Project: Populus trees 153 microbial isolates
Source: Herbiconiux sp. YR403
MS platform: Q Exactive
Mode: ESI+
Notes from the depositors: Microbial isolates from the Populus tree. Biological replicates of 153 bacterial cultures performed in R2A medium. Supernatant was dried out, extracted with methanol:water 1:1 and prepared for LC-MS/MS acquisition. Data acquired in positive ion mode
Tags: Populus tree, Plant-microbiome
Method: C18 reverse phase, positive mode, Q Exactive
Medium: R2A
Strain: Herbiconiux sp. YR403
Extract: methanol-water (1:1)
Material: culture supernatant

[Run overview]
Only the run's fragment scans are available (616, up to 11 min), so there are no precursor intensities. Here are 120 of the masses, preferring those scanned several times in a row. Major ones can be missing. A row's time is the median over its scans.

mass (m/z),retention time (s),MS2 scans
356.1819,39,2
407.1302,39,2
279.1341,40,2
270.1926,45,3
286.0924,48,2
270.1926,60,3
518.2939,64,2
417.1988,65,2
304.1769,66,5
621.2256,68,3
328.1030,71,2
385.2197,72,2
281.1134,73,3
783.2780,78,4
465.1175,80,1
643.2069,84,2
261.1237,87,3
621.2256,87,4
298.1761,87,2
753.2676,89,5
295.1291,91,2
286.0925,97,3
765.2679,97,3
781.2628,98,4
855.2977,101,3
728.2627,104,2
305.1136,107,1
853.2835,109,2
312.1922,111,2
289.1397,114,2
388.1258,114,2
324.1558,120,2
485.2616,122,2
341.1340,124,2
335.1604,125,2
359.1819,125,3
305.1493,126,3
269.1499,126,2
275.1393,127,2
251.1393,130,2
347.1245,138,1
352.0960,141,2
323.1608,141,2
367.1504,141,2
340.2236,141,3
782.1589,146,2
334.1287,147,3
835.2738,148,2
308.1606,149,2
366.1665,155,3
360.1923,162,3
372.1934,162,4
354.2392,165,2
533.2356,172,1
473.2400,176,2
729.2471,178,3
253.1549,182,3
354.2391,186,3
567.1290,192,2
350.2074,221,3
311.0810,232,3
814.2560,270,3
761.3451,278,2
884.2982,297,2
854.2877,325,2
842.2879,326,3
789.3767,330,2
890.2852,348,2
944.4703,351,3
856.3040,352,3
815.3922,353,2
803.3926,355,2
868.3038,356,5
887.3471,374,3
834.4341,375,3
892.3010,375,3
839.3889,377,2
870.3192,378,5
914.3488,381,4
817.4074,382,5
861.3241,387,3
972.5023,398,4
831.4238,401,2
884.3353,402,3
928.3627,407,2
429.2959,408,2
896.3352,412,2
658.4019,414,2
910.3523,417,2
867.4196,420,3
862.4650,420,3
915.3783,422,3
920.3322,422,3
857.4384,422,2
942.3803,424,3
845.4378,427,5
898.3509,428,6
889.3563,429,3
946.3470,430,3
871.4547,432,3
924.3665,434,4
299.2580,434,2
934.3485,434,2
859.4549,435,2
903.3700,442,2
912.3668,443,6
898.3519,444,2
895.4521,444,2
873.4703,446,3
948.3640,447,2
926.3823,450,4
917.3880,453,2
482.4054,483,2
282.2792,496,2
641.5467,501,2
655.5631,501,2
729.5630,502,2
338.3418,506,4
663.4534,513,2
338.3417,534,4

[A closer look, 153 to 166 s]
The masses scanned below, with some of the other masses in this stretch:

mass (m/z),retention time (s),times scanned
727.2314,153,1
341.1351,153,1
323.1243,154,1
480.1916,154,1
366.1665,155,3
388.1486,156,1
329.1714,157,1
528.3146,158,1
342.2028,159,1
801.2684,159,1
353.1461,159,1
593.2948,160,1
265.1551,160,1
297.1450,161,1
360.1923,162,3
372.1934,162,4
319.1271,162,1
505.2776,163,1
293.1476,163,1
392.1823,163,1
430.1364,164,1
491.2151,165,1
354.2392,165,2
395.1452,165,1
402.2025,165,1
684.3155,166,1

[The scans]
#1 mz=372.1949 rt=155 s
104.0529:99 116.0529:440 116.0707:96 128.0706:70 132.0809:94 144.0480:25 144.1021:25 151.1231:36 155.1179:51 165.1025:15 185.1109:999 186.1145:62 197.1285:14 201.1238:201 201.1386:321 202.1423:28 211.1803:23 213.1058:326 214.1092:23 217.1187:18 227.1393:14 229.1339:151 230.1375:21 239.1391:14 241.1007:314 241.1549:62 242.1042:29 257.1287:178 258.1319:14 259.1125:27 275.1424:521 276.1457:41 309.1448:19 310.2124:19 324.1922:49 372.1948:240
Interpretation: C17H30N3O4S+; most likely C17H29N3O4S as [M+H]+. No structure assigned. A better scan would help confirm this. Estimated probability 0.72.
Peaks: m/z 372.1948 C17H30N3O4S+ precursor | m/z 324.1922 C16H26N3O4+ (loss of CH4S) | m/z 275.1424 C12H23N2O3S+ (loss of C5H7NO) | m/z 257.1287 C15H17N2O2+ | m/z 241.1549 C12H21N2O3+ | m/z 241.1007 C11H17N2O2S+ | m/z 229.1339 C14H17N2O+ | m/z 213.1058 C10H17N2OS+ | m/z 201.1386 C13H17N2+ | m/z 201.1238 C9H17N2O3+ | m/z 185.1109 C9H17N2S+ | m/z 155.1179 C8H15N2O+ | m/z 132.0809 C9H10N+ | m/z 128.0706 C6H10NO2+ | m/z 116.0707 C5H10NO2+ | m/z 116.0529 C5H10NS+ | m/z 104.0529 C4H10NS+

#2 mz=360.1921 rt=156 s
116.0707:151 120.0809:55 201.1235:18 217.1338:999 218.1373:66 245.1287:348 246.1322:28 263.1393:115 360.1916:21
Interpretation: [M+H]+ of C19H25N3O4; probably Pro-Phe-Pro, O=C(NC(Cc1ccccc1)C(=O)N1CCCC1C(=O)O)C1CCCN1 or a near isomer. Estimated probability 0.73. Class: Polypeptides.
Peaks: m/z 360.1916 C19H26N3O4+ precursor | m/z 263.1393 C14H19N2O3+ (loss of C5H7NO) | m/z 245.1287 C14H17N2O2+ | m/z 217.1338 C13H17N2O+ | m/z 120.0809 C8H10N+ | m/z 116.0707 C5H10NO2+

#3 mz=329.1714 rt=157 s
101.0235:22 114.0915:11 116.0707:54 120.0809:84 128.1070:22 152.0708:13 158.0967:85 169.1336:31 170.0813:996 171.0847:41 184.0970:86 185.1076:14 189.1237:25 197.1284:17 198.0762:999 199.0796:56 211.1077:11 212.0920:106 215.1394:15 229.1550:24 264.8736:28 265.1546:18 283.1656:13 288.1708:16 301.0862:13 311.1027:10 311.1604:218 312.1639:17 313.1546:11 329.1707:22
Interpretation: C15H25N2O6+; most likely C15H24N2O6 as [M+H]+. No structure assigned. Estimated probability 0.99.
Chance of each structure for C15H24N2O6 [M+H]+: CCC(C)C(NC(=O)C1CCCN1C(=O)CCC(=O)O)C(=O)O (in silico), p=14% | CC(C)CC(NC(=O)C1CCCN1C(=O)CCC(=O)O)C(=O)O (in silico), p=6% | other, p=80%
Peaks: m/z 329.1707 C15H25N2O6+ precursor | m/z 311.1604 C15H23N2O5+ (loss of H2O) | m/z 212.0920 C10H14NO4+ | m/z 198.0762 C9H12NO4+ | m/z 184.0970 C9H14NO3+ | m/z 170.0813 C8H12NO3+ | m/z 158.0967 C11H12N+ | m/z 120.0809 C8H10N+ | m/z 116.0707 C5H10NO2+

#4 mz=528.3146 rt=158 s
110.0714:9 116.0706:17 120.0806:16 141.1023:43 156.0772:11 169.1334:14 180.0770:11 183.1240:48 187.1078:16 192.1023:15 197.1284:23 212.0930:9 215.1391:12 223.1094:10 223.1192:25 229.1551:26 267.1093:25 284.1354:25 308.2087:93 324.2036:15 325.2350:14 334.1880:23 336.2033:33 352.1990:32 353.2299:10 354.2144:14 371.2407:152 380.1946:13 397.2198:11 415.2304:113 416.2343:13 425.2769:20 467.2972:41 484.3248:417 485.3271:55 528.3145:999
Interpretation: Losses from the precursor: CO2 to 484.3248. Fragments with one fitting formula: 141.1023 C7H13N2O+. Formula: undetermined. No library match.

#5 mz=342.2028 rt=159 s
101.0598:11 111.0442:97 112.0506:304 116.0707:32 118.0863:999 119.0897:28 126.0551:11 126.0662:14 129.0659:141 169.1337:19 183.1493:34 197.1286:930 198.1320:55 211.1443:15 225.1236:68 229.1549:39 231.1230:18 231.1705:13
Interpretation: Best ion formula, uncertain: C16H28N3O5+. Estimated probability 0.85.
Peaks: m/z 225.1236 C11H17N2O3+ | m/z 197.1286 C10H17N2O2+ | m/z 129.0659 C5H9N2O2+ | m/z 118.0863 C5H12NO2+ | m/z 112.0506 C4H6N3O+ | m/z 111.0442 C6H7O2+

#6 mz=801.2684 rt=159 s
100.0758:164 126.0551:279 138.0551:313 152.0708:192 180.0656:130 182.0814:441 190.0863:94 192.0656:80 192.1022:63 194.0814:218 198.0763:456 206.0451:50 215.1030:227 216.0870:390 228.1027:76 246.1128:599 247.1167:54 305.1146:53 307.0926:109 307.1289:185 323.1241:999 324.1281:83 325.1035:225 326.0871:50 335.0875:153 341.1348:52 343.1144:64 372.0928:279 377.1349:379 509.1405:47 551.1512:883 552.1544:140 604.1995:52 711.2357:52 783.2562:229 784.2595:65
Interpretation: Losses from the precursor: H2O to 783.2562. Fragments with one fitting formula: 152.0708 C8H10NO2+, 138.0551 C7H8NO2+, 126.0551 C6H8NO2+, 100.0758 C5H10NO+. Formula: undetermined. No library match.

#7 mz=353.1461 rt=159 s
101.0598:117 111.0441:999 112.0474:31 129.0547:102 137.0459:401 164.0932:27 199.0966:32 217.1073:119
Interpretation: Best ion formula, uncertain: C15H21N4O6+. Estimated probability 0.62.
Peaks: m/z 217.1073 C10H17O5+ | m/z 137.0459 C5H5N4O+ | m/z 129.0547 C6H9O3+ | m/z 111.0441 C6H7O2+ | m/z 101.0598 C5H9O2+

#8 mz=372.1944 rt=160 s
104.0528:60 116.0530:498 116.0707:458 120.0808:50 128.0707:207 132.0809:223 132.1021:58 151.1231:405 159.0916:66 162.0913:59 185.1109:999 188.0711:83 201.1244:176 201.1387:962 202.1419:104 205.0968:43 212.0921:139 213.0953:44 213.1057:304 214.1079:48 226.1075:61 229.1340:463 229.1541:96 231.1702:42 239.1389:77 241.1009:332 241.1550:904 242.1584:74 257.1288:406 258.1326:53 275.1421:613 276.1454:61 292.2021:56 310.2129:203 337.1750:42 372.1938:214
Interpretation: Best ion formula, uncertain: C17H30N3O4S+. A better scan would help confirm this. Estimated probability 0.60.
Peaks: m/z 372.1938 C17H30N3O4S+ precursor | m/z 310.2129 C16H28N3O3+ (loss of CH2OS) | m/z 292.2021 C16H26N3O2+ (loss of CH4O2S) | m/z 275.1421 C12H23N2O3S+ (loss of C5H7NO) | m/z 257.1288 C15H17N2O2+ | m/z 241.1550 C12H21N2O3+ | m/z 241.1009 C11H17N2O2S+ | m/z 239.1389 C12H19N2O3+ | m/z 231.1702 C11H23N2O3+ | m/z 229.1541 C11H21N2O3+ | m/z 229.1340 C14H17N2O+ | m/z 226.1075 C11H16NO4+ | m/z 213.1057 C10H17N2OS+ | m/z 212.0921 C10H14NO4+ | m/z 205.0968 C11H13N2O2+ | m/z 201.1387 C13H17N2+ | m/z 201.1244 C9H17N2O3+ | m/z 188.0711 C11H10NO2+ | m/z 185.1109 C9H17N2S+ | m/z 162.0913 C10H12NO+ | m/z 159.0916 C10H11N2+ | m/z 151.1231 C9H15N2+ | m/z 132.1021 C6H14NO2+ | m/z 132.0809 C9H10N+ | m/z 128.0707 C6H10NO2+ | m/z 120.0808 C8H10N+ | m/z 116.0707 C5H10NO2+ | m/z 116.0530 C5H10NS+ | m/z 104.0528 C4H10NS+

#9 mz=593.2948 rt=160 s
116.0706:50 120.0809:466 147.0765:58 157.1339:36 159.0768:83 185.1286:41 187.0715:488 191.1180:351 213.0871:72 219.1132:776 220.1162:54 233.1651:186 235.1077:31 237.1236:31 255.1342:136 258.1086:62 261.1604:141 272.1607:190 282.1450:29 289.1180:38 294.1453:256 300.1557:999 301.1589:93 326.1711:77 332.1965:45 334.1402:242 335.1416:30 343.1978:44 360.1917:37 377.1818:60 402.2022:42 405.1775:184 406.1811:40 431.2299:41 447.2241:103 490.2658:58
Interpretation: Fragments with one fitting formula: 159.0768 C6H11N2O3+, 147.0765 C5H11N2O3+, 120.0809 C8H10N+, 116.0706 C5H10NO2+. Often a marker: 120.0809 (phenylalanine immonium); isomers are possible. Formula: undetermined. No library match.

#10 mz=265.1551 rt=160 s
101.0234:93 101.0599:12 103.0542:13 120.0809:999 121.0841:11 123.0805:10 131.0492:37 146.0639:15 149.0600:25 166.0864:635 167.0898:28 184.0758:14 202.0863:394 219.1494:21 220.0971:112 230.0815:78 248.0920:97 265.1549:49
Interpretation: C14H21N2O3+; most likely C14H20N2O3 as [M+H]+. No structure assigned. Estimated probability 0.98. Class: Carboxylic acids and derivatives.
Chance of each structure for C14H20N2O3 [M+H]+: Valylphenylalanine, CC(C)C(N)C(=O)NC(Cc1ccccc1)C(=O)O, p=14% | 2-(5-aminopentanoylamino)-3-phenylpropanoic acid, NCCCCC(=O)NC(Cc1ccccc1)C(=O)O, p=4% | other, p=82%
Peaks: m/z 265.1549 C14H21N2O3+ precursor | m/z 220.0971 C12H14NO3+ (loss of C2H7N) | m/z 202.0863 C12H12NO2+ | m/z 166.0864 C9H12NO2+ (loss of C5H9NO) | m/z 120.0809 C8H10N+ | m/z 101.0234 C4H5O3+

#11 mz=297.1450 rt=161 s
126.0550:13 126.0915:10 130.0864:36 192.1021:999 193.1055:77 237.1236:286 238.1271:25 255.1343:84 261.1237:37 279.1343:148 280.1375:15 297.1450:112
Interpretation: C14H21N2O5+; most likely C14H20N2O5 as [M+H]+. No structure assigned. Estimated probability 0.99. Class: Carboxylic acids and derivatives.
Chance of each structure for C14H20N2O5 [M+H]+: CC(=O)NC(CCCCNCC(=O)c1ccco1)C(=O)O (in silico), p=17% | other, p=83%
Peaks: m/z 297.1450 C14H21N2O5+ precursor | m/z 279.1343 C14H19N2O4+ (loss of H2O) | m/z 255.1343 C12H19N2O4+ (loss of C2H2O) | m/z 237.1236 C12H17N2O3+ (loss of C2H4O2) | m/z 192.1021 C11H14NO2+

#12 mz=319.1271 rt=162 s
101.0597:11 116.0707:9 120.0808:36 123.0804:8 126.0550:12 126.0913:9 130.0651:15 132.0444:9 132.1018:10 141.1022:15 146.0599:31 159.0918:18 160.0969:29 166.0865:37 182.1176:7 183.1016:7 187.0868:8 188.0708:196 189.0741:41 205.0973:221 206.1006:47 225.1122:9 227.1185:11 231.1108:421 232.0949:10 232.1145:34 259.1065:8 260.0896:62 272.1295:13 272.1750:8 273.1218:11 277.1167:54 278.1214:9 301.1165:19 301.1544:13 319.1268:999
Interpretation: Appears at about the same time as scan 11, and the two masses fit one molecule, C14H20N2O5, as [M+H]+ there and [M+Na]+ here. The ion is then C14H20N2NaO5+.
Peaks: m/z 319.1268 C14H20N2NaO5+ precursor | m/z 301.1165 C14H18N2NaO4+ (loss of H2O) | m/z 277.1167 C12H18N2NaO4+ (loss of C2H2O) | m/z 260.0896 C12H15NNaO4+ (loss of C2H5NO) | m/z 231.1108 C11H16N2NaO2+ (loss of C3H4O3) | m/z 205.0973 C11H13N2O2+ | m/z 188.0708 C11H10NO2+ | m/z 166.0865 C9H12NO2+ | m/z 160.0969 C7H14NO3+ | m/z 159.0918 C10H11N2+ | m/z 146.0599 C9H8NO+ | m/z 120.0808 C8H10N+

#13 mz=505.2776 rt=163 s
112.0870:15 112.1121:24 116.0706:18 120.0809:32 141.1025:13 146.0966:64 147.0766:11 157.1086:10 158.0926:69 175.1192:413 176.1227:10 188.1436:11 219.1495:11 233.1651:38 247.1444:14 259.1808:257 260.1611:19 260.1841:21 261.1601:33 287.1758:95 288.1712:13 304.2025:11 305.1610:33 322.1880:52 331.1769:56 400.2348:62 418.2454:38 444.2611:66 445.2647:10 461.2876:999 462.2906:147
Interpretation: C24H37N6O6+; most likely C24H36N6O6 as [M+H]+. No structure assigned. Estimated probability 0.88.
Peaks: m/z 461.2876 C23H37N6O4+ (loss of CO2) | m/z 444.2611 C23H34N5O4+ (loss of CH3NO2) | m/z 400.2348 C21H30N5O3+ | m/z 331.1769 C17H23N4O3+ | m/z 322.1880 C15H24N5O3+ | m/z 287.1758 C17H23N2O2+ | m/z 259.1808 C16H23N2O+ | m/z 175.1192 C6H15N4O2+ | m/z 158.0926 C6H12N3O2+ | m/z 146.0966 C10H12N+

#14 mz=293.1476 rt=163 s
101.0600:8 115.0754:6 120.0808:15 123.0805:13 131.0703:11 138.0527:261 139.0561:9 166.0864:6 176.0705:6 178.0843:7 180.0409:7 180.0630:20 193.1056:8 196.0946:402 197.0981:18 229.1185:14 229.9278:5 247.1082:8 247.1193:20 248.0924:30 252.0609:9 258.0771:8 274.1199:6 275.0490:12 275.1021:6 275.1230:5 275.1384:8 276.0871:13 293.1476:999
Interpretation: C13H22N2NaO4+; most likely C13H22N2O4 as [M+Na]+. No structure assigned. Estimated probability 0.96. Class: Carboxylic acids and derivatives.
Chance of each structure for C13H22N2O4 [M+Na]+: CCC(C)C(NC(C)=O)C(=O)N1CCCC1C(=O)O (in silico), p=6% | CC(=O)NC(CC(C)C)C(=O)N1CCCC1C(=O)O, p=4% | other, p=90%
Peaks: m/z 293.1476 C13H22N2NaO4+ precursor | m/z 196.0946 C8H15NNaO3+ (loss of C5H7NO) | m/z 180.0630 C7H11NNaO3+ | m/z 138.0527 C5H9NNaO2+

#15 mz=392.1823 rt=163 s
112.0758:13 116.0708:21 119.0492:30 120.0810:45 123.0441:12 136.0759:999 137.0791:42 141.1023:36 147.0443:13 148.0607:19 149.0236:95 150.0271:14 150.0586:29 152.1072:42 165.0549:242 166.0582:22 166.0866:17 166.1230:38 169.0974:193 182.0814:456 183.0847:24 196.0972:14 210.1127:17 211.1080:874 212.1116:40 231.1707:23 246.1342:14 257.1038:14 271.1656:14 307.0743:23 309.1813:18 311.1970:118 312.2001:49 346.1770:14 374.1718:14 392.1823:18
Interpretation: C19H26N3O6+; most likely C19H25N3O6 as [M+H]+. No structure assigned. Estimated probability 0.78.
Peaks: m/z 392.1823 C19H26N3O6+ precursor | m/z 211.1080 C10H15N2O3+ | m/z 182.0814 C9H12NO3+ | m/z 169.0974 C8H13N2O2+ | m/z 165.0549 C9H9O3+ | m/z 152.1072 C9H14NO+ | m/z 149.0236 C8H5O3+ | m/z 136.0759 C8H10NO+ | m/z 120.0810 C8H10N+

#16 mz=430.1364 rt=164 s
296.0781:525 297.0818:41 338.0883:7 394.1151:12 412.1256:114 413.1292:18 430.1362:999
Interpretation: [M+H]+ of C19H19N5O7; best candidate, uncertain: O=c1[nH]c(=O)c2nc(-c3c[nH]c4ccccc34)c(=O)n(CC(O)C(O)C(O)CO)c2[nH]1. Estimated probability 0.63. Class: Pteridines and derivatives.
Chance of each structure for C19H19N5O7 [M+H]+: O=c1[nH]c(=O)c2nc(-c3c[nH]c4ccccc34)c(=O)n(CC(O)C(O)C(O)CO)c2[nH]1, p=63% | other, p=37%
Peaks: m/z 430.1362 C19H20N5O7+ precursor | m/z 412.1256 C19H18N5O6+ (loss of H2O) | m/z 296.0781 C14H10N5O3+

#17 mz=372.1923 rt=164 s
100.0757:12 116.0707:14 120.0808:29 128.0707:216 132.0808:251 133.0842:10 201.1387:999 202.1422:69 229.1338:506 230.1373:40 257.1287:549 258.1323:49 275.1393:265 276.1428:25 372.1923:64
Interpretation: C20H26N3O4+; most likely C20H25N3O4 as [M+H]+. No structure assigned. Estimated probability 0.98. Class: Carboxylic acids and derivatives.
Peaks: m/z 372.1923 C20H26N3O4+ precursor | m/z 275.1393 C15H19N2O3+ (loss of C5H7NO) | m/z 257.1287 C15H17N2O2+ | m/z 229.1338 C14H17N2O+ | m/z 201.1387 C13H17N2+ | m/z 132.0808 C9H10N+ | m/z 128.0707 C6H10NO2+

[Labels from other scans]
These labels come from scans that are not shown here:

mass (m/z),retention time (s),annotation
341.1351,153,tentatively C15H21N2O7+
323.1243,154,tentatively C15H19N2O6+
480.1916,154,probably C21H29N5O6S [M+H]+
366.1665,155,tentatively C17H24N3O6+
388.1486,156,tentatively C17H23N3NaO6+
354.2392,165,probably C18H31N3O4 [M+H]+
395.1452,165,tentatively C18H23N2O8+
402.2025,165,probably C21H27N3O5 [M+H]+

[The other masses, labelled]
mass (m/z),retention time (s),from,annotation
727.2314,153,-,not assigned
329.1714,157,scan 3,probably C15H24N2O6 [M+H]+
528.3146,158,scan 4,not assigned
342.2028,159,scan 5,tentatively C16H28N3O5+
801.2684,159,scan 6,not assigned
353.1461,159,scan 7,tentatively C15H21N4O6+
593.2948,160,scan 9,not assigned
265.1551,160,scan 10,probably C14H20N2O3 [M+H]+
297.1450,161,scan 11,probably C14H20N2O5 [M+H]+
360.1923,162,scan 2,"likely Pro-Phe-Pro or an isomer, C19H25N3O4 [M+H]+"
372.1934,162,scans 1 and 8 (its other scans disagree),probably C17H29N3O4S [M+H]+
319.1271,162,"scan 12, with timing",probably [M+Na]+ of the molecule that gives 297.1450 (C14H20N2O5)
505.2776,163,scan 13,probably C24H36N6O6 [M+H]+
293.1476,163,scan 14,probably C13H22N2O4 [M+Na]+
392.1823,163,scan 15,probably C19H25N3O6 [M+H]+
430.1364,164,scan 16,"tentatively O=c1[nH]c(=O)c2nc(-c3c[nH]c4ccccc34)c(=O)n(CC(O)C(O)C(O)CO)c2[nH]1, C19H19N5O7 [M+H]+"
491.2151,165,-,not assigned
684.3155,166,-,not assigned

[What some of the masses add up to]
- At 161 s, 2 masses probably come from one molecule, C14H20N2O5: 297.1450 [M+H]+ and 319.1271 [M+Na]+.